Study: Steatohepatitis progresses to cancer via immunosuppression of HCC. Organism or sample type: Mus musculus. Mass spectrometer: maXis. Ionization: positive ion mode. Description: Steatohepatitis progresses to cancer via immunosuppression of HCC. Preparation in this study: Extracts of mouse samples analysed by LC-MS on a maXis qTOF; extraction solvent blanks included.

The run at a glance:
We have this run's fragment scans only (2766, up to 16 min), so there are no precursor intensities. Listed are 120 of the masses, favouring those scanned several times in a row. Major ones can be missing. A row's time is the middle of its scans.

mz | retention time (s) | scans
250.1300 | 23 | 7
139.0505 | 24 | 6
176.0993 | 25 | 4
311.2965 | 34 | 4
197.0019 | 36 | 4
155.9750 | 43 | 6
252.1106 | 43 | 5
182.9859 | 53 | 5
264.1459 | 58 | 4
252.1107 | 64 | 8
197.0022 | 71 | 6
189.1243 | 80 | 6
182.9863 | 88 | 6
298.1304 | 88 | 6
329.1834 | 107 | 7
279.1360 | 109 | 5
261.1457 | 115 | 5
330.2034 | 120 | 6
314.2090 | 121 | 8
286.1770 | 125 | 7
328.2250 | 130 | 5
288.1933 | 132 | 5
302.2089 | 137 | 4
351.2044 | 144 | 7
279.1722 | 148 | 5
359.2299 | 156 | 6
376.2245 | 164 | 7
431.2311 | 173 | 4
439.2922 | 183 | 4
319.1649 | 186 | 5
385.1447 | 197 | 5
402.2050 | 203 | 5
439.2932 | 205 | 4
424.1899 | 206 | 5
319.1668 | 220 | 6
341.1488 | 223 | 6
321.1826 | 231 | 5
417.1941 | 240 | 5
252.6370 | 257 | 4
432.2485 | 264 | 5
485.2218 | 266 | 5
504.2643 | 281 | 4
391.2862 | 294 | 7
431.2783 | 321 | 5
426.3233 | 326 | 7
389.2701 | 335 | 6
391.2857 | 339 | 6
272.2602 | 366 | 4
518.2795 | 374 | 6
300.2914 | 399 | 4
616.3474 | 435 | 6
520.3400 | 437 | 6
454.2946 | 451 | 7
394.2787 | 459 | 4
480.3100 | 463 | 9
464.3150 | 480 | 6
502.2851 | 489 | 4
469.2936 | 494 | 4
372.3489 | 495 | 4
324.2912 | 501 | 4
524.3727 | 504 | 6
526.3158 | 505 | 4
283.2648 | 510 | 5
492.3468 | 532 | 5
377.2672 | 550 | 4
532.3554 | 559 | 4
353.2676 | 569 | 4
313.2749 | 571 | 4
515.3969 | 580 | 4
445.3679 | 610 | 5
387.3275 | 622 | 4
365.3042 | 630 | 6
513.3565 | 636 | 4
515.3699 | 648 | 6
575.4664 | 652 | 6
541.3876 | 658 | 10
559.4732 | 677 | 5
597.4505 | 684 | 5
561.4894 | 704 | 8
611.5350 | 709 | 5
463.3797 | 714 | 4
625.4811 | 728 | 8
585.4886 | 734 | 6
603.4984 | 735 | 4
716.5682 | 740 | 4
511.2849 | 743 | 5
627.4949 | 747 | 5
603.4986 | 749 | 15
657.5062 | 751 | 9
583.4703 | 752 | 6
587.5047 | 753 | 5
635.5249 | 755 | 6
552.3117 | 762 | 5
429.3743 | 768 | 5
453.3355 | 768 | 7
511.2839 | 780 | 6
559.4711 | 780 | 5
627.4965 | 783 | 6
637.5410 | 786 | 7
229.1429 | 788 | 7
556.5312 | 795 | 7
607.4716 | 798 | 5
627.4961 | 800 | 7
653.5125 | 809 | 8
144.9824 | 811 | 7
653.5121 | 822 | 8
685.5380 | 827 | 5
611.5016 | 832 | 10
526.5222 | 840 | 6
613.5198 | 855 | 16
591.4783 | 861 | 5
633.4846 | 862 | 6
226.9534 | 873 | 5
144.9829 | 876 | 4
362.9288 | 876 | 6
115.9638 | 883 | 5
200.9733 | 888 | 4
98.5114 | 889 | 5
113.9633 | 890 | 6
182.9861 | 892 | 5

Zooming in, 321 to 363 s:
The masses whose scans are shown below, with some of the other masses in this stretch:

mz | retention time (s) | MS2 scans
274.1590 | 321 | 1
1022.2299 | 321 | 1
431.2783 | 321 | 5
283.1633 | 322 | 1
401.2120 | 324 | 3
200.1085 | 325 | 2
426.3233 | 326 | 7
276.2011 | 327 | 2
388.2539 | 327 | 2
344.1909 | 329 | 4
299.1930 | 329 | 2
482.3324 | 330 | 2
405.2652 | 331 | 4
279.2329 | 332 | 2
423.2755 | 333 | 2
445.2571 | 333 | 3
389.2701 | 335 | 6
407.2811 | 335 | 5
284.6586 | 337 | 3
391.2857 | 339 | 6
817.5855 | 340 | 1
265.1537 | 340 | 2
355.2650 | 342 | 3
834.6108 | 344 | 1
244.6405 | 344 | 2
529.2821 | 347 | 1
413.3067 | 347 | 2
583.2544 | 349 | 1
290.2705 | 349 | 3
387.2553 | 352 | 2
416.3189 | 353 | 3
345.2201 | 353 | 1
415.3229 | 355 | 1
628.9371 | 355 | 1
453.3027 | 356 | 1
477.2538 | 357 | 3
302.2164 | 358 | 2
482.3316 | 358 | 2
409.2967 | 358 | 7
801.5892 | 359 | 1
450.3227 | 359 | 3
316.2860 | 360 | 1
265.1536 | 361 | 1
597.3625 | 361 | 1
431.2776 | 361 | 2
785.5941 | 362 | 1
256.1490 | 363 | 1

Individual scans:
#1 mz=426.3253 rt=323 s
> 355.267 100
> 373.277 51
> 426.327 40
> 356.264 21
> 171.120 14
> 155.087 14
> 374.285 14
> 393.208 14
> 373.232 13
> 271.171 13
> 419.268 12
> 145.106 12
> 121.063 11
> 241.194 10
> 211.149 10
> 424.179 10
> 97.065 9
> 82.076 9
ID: Best ion formula, uncertain: C24H44NO5+. This scan alone may not settle the call. Some main peaks are unassigned, so the spectrum may be mixed.

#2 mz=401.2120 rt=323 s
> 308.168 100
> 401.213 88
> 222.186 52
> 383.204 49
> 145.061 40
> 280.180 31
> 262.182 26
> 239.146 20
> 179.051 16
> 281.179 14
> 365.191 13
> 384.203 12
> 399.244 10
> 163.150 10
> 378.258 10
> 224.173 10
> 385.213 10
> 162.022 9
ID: Ion C19H33N2O5S+, likely [M+H]+ of C19H32N2O5S; structure open.
Peak formulas, by exact mass: 145.061 C5H9N2O3+; 222.186 C14H24NO+ (loss of C5H9NO4S); 239.146 C14H23OS+ (loss of C5H10N2O4); 262.182 C16H24NO2+ (loss of C3H9NO3S); 280.180 C15H24N2O3+•; 281.179 C13H29O4S+ (loss of C6H4N2O); 308.168 C17H26NO2S+ (loss of C2H7NO3); 365.191 C19H29N2O3S+ (loss of 2 H2O); 401.213 C19H33N2O5S+ precursor

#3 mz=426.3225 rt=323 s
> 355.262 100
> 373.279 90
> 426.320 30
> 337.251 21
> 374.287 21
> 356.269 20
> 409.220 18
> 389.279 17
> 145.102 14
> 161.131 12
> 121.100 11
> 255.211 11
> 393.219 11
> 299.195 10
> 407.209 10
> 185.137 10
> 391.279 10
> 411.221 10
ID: The ion is C24H44NO5+. This scan alone may not settle the call.

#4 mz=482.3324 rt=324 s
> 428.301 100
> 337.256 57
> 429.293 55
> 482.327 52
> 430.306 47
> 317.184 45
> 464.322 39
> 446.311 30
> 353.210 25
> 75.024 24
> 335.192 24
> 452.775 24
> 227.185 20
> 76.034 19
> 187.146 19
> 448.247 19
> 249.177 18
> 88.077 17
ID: Losses from the precursor: H2O to 464.322, 2 H2O to 446.311, 3 H2O to 428.301. By mass alone: 88.077 C4H10NO+. Ranked ion formulas (unconfirmed): C27H48NO4S+, score 0.30.

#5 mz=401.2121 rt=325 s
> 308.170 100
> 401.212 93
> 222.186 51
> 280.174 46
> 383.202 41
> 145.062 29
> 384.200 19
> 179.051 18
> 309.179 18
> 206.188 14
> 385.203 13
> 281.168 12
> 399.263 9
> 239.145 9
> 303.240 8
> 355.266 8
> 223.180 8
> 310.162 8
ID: Ion C19H33N2O5S+, likely [M+H]+ of C19H32N2O5S; structure open.
Peak formulas, by exact mass: 145.062 C5H9N2O3+; 222.186 C14H24NO+ (loss of C5H9NO4S); 239.145 C17H19O+; 280.174 C16H26NOS+ (loss of C3H7NO4); 281.168 C15H25N2OS+ (loss of C4H8O4); 308.170 C17H26NO2S+ (loss of C2H7NO3); 383.202 C19H31N2O4S+ (loss of H2O); 401.212 C19H33N2O5S+ precursor

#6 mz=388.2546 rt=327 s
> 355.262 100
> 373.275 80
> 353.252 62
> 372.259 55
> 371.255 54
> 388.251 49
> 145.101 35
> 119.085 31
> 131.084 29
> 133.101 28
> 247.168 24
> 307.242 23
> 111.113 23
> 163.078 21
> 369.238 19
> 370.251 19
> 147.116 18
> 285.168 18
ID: By mass alone: 145.101 C11H13+, 133.101 C10H13+.

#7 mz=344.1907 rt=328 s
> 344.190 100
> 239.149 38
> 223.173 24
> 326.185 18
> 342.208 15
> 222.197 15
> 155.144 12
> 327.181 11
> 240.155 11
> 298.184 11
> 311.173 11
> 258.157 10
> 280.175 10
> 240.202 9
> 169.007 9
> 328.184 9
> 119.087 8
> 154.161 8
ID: Best ion formula, uncertain: C17H30NO4S+. This scan alone may not settle the call.

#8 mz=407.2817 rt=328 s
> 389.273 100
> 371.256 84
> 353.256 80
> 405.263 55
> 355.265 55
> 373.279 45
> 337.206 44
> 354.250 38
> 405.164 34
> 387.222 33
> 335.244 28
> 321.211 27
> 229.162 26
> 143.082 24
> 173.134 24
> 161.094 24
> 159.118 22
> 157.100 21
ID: The ion is C24H39O5+. This scan alone may not settle the call. Some main peaks are unassigned, so the spectrum may be mixed.

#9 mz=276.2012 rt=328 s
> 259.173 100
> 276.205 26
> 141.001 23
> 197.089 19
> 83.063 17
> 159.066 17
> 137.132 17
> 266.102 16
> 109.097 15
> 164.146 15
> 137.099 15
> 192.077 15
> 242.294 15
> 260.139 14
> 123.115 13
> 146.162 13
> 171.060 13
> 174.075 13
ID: Losses from the precursor: NH3 to 259.173.

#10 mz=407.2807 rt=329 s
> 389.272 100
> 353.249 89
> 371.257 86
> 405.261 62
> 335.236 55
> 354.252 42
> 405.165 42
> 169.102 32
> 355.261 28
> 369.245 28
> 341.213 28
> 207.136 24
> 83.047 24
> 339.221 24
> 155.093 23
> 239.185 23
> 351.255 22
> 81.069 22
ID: The ion is C24H39O5+.

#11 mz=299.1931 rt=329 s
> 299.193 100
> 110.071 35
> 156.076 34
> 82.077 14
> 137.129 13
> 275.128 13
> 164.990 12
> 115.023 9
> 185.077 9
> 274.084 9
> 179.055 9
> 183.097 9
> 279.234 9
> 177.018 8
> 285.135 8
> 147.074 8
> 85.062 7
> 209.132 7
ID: No annotation.

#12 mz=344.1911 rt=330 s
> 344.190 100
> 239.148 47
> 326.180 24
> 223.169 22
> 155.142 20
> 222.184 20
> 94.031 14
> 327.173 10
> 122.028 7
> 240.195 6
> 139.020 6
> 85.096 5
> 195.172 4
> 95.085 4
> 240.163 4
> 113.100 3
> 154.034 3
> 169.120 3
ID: Ion C17H30NO4S+, likely [M+H]+ of C17H29NO4S; structure open.
Peak formulas, by exact mass: 95.085 C7H11+; 122.028 C3H8NO2S+; 155.142 C10H19O+ (loss of C7H11NO3S); 223.169 C14H23O2+ (loss of C3H7NO2S); 239.148 C14H23OS+ (loss of C3H7NO3); 240.195 C14H26NO2+ (loss of C3H4O2S); 326.180 C17H28NO3S+ (loss of H2O); 344.190 C17H30NO4S+ precursor

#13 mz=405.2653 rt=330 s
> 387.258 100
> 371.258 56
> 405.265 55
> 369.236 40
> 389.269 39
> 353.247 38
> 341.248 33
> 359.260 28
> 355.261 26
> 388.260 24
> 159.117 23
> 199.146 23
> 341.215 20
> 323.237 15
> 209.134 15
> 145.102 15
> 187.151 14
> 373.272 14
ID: The ion is C24H37O5+.

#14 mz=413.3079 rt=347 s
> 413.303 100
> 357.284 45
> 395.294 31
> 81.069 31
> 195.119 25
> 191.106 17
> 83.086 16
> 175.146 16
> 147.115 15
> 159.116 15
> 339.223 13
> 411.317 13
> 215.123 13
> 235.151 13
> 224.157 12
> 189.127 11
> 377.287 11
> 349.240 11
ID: The ion is C27H41O3+. This scan alone may not settle the call.

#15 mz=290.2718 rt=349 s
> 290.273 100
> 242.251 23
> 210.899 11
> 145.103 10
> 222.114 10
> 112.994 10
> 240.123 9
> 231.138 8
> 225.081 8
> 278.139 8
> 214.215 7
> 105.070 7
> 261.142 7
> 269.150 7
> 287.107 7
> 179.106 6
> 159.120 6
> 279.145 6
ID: Unassigned.

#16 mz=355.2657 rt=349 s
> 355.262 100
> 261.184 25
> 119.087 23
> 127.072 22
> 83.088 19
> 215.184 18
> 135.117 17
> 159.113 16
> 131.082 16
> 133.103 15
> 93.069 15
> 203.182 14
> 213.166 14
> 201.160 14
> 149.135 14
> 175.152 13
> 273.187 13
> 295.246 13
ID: The ion is C24H35O2+. This scan alone may not settle the call. Some main peaks are unassigned, so the spectrum may be mixed.

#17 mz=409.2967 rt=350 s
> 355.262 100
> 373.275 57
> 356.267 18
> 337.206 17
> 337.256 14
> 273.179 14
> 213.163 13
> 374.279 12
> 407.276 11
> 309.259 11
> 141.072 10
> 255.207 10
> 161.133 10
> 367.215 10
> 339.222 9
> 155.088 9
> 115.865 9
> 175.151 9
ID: Ion C24H41O5+, likely [M+H]+ of C24H40O5; structure open.
Chance of each structure for C24H40O5 [M+H]+: cholic acid, CC(CCC(=O)O)C1CCC2C3C(O)CC4CC(O)CCC4(C)C3CC(O)C12C (22%); Muricholic acid, CC(CCC(=O)O)C1CCC2C3C(O)C(O)C4CC(O)CCC4(C)C3CCC12C (8%); not listed (70%)
Peak formulas, by exact mass: 161.133 C12H17+; 213.163 C16H21+; 309.259 C23H33+; 337.256 C24H33O+; 355.262 C24H35O2+ (loss of 3 H2O); 373.275 C24H37O3+ (loss of 2 H2O)

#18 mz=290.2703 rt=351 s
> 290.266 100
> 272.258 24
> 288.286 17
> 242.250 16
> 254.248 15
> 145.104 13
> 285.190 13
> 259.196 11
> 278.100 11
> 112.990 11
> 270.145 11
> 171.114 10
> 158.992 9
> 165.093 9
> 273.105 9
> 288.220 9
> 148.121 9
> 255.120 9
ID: Losses from the precursor: 2 H2O to 254.248.

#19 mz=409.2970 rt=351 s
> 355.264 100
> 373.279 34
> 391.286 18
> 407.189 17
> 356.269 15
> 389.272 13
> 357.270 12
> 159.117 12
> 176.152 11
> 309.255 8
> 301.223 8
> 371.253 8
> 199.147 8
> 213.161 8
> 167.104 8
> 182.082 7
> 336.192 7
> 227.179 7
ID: Ion C24H41O5+, likely [M+H]+ of C24H40O5; structure open. Class: Steroids and steroid derivatives.
Peak formulas, by exact mass: 159.117 C12H15+; 355.264 C24H35O2+ (loss of 3 H2O); 391.286 C24H39O4+ (loss of H2O)

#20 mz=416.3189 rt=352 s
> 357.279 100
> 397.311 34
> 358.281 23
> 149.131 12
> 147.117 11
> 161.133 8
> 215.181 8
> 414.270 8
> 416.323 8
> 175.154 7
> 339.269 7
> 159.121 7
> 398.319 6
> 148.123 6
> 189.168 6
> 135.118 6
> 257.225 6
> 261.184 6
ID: The ion is C26H42NO3+. This scan alone may not settle the call.
Peak formulas, by exact mass: 147.117 C11H15+; 161.133 C12H17+; 215.181 C16H23+; 261.184 C17H25O2+ (loss of C9H17NO); 339.269 C24H35O+ (loss of C2H7NO2); 357.279 C24H37O2+ (loss of C2H5NO)

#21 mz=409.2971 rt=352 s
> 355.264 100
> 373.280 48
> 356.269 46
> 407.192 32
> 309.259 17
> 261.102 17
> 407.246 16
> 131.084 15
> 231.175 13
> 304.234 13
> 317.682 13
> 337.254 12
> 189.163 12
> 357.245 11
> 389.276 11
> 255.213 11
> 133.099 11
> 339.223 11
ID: Ion C24H41O5+, likely [M+H]+ of C24H40O5; structure open.

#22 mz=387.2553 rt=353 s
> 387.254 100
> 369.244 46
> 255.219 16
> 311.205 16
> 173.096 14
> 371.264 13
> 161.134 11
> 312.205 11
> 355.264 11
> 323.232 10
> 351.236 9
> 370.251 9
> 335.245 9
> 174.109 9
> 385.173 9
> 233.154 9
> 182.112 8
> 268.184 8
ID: Best ion formula, uncertain: C24H35O4+.

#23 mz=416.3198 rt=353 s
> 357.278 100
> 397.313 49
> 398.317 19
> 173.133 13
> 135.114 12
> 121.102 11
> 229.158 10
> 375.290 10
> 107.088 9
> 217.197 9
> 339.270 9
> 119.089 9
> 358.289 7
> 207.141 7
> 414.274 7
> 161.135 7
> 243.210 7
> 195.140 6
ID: Best ion formula, uncertain: C26H42NO3+. This scan alone may not settle the call.
Peak formulas, by exact mass: 121.102 C9H13+; 173.133 C13H17+; 217.197 C16H25+ (loss of C10H17NO3); 229.158 C16H21O+ (loss of C10H21NO2); 243.210 C18H27+ (loss of C8H15NO3); 339.270 C24H35O+ (loss of C2H7NO2); 357.278 C24H37O2+ (loss of C2H5NO); 375.290 C24H39O3+ (loss of C2H3N)

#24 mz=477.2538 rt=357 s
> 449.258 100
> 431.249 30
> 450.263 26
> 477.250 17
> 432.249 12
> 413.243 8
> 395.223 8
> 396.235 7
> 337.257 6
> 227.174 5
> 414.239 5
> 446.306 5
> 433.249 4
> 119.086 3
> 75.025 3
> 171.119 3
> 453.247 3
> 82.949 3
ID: Losses from the precursor: CO to 449.258, CH2O2 to 431.249.

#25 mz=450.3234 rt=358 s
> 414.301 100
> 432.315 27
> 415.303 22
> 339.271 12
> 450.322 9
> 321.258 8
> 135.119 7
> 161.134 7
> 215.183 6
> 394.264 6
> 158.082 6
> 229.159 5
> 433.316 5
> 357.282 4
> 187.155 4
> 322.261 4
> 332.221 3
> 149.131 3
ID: [M+H]+ of C26H43NO5, probably glycodeoxycholic acid, CC(CCC(=O)NCC(=O)O)C1CCC2C3CCC4CC(O)CCC4(C)C3CC(O)C12C. This scan alone may not settle the call.
Chance of each structure for C26H43NO5 [M+H]+: glycodeoxycholic acid, CC(CCC(=O)NCC(=O)O)C1CCC2C3CCC4CC(O)CCC4(C)C3CC(O)C12C (74%); not listed (26%)
Peak formulas, by exact mass: 158.082 C7H12NO3+; 229.159 C16H21O+; 321.258 C24H33+; 339.271 C24H35O+; 357.282 C24H37O2+ (loss of C2H7NO3); 414.301 C26H40NO3+ (loss of 2 H2O)

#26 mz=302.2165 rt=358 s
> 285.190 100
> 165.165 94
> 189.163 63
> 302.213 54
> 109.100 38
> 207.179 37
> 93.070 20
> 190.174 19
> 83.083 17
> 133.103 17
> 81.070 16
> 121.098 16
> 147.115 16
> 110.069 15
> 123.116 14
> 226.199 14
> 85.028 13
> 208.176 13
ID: Losses from the precursor: NH3 to 285.190. By mass alone: 165.165 C12H21+, 93.070 C7H9+, 85.028 C4H5O2+, 81.070 C6H9+. Ranked ion formulas (unconfirmed): C16H32NO2S+, score 0.21.

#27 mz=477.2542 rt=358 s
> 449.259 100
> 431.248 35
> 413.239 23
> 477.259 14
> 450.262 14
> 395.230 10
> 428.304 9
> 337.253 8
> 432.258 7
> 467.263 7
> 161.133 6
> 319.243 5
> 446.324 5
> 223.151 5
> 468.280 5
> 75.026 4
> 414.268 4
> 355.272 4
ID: Losses from the precursor: CO to 449.259, CH2O2 to 431.248, CH2O2 + H2O to 413.239. By mass alone: 161.133 C12H17+. Ranked ion formulas (unconfirmed): C24H37N4O4S+, score 0.18.

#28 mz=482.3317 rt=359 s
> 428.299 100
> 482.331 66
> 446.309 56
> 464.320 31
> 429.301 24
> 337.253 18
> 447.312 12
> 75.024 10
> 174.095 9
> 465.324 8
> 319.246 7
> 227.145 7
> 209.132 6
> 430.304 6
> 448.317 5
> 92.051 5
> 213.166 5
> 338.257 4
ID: [M+H]+ of C27H47NO4S; a weak lead is CSCCNC(=O)CCC(C)C1CCC2C3C(O)CC4CC(O)CCC4(C)C3CC(O)C12C or something close to it. Class: Steroids and steroid derivatives.
Chance of each structure for C27H47NO4S [M+H]+: CSCCNC(=O)CCC(C)C1CCC2C3C(O)CC4CC(O)CCC4(C)C3CC(O)C12C (41%); CSCCNC(=O)CCC(C)C1CCC2C3C(O)C(O)C4CC(O)CCC4(C)C3CCC12C (12%); not listed (47%)
Peak formulas, by exact mass: 174.095 C8H16NOS+; 209.132 C16H17+; 319.246 C21H35S+ (loss of C6H13NO4); 337.253 C24H33O+; 428.299 C27H42NOS+ (loss of 3 H2O); 446.309 C27H44NO2S+ (loss of 2 H2O); 464.320 C27H46NO3S+ (loss of H2O); 482.331 C27H48NO4S+ precursor

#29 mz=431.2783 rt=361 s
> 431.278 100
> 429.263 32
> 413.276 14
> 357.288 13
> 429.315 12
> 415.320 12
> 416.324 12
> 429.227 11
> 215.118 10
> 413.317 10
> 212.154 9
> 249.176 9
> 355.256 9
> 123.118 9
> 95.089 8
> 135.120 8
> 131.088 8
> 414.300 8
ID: Elutes with scan 17, and together they fit one molecule, C24H40O5, as [M+H]+ there and [M+Na]+ here. The ion is then C24H40NaO5+.

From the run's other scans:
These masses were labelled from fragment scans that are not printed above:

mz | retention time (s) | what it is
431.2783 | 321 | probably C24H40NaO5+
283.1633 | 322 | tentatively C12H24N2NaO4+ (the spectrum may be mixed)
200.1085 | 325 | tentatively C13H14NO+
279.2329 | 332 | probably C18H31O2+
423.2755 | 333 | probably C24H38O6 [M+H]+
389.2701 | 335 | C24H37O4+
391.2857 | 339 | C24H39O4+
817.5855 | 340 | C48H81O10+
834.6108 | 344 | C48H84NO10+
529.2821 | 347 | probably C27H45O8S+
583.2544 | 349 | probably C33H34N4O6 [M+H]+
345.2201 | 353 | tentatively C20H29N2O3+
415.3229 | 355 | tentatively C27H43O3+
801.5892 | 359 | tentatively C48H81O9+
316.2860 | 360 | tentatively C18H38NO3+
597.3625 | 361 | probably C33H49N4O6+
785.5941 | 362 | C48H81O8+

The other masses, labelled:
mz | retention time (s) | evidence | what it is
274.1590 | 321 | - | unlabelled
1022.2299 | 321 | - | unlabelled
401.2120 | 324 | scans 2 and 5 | probably C19H32N2O5S [M+H]+
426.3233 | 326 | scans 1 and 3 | tentatively C24H44NO5+ (the spectrum may be mixed)
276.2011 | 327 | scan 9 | unlabelled
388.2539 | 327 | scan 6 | unlabelled
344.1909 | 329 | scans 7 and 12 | probably C17H29NO4S [M+H]+
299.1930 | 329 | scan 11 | unlabelled
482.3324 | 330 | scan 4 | unlabelled
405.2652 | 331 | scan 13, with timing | probably [M+H-H2O]+ of the molecule that gives 423.2755 (C24H38O6)
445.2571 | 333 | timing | probably [M+Na]+ of the molecule that gives 423.2755 (C24H38O6)
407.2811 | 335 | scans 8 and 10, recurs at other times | probably C24H39O5+ (the spectrum may be mixed) (perhaps background, or a peak's tail)
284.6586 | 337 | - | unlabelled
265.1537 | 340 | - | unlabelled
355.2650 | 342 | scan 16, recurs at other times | probably C24H35O2+ (the spectrum may be mixed) (perhaps background, or a peak's tail)
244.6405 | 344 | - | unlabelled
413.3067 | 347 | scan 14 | probably C27H41O3+
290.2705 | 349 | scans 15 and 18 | unlabelled
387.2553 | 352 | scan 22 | tentatively C24H35O4+
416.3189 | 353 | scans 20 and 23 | probably C26H42NO3+
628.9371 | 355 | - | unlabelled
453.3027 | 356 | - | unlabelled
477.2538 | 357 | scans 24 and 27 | unlabelled
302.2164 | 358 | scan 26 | unlabelled
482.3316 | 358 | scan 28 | tentatively CSCCNC(=O)CCC(C)C1CCC2C3C(O)CC4CC(O)CCC4(C)C3CC(O)C12C or an isomer, C27H47NO4S [M+H]+
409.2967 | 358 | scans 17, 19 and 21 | probably C24H40O5 [M+H]+
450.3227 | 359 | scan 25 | likely glycodeoxycholic acid, C26H43NO5 [M+H]+
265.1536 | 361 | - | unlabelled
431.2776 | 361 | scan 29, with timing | probably [M+Na]+ of the molecule that gives 409.2967 (C24H40O5)
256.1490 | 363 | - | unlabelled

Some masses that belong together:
- At 333 s, 3 masses probably come from one molecule, C24H38O6: 423.2755 [M+H]+, 445.2571 [M+Na]+ and 405.2652 [M+H-H2O]+.
- At 358 s, 2 masses probably come from one molecule, C24H40O5: 409.2967 [M+H]+ and 431.2776 [M+Na]+.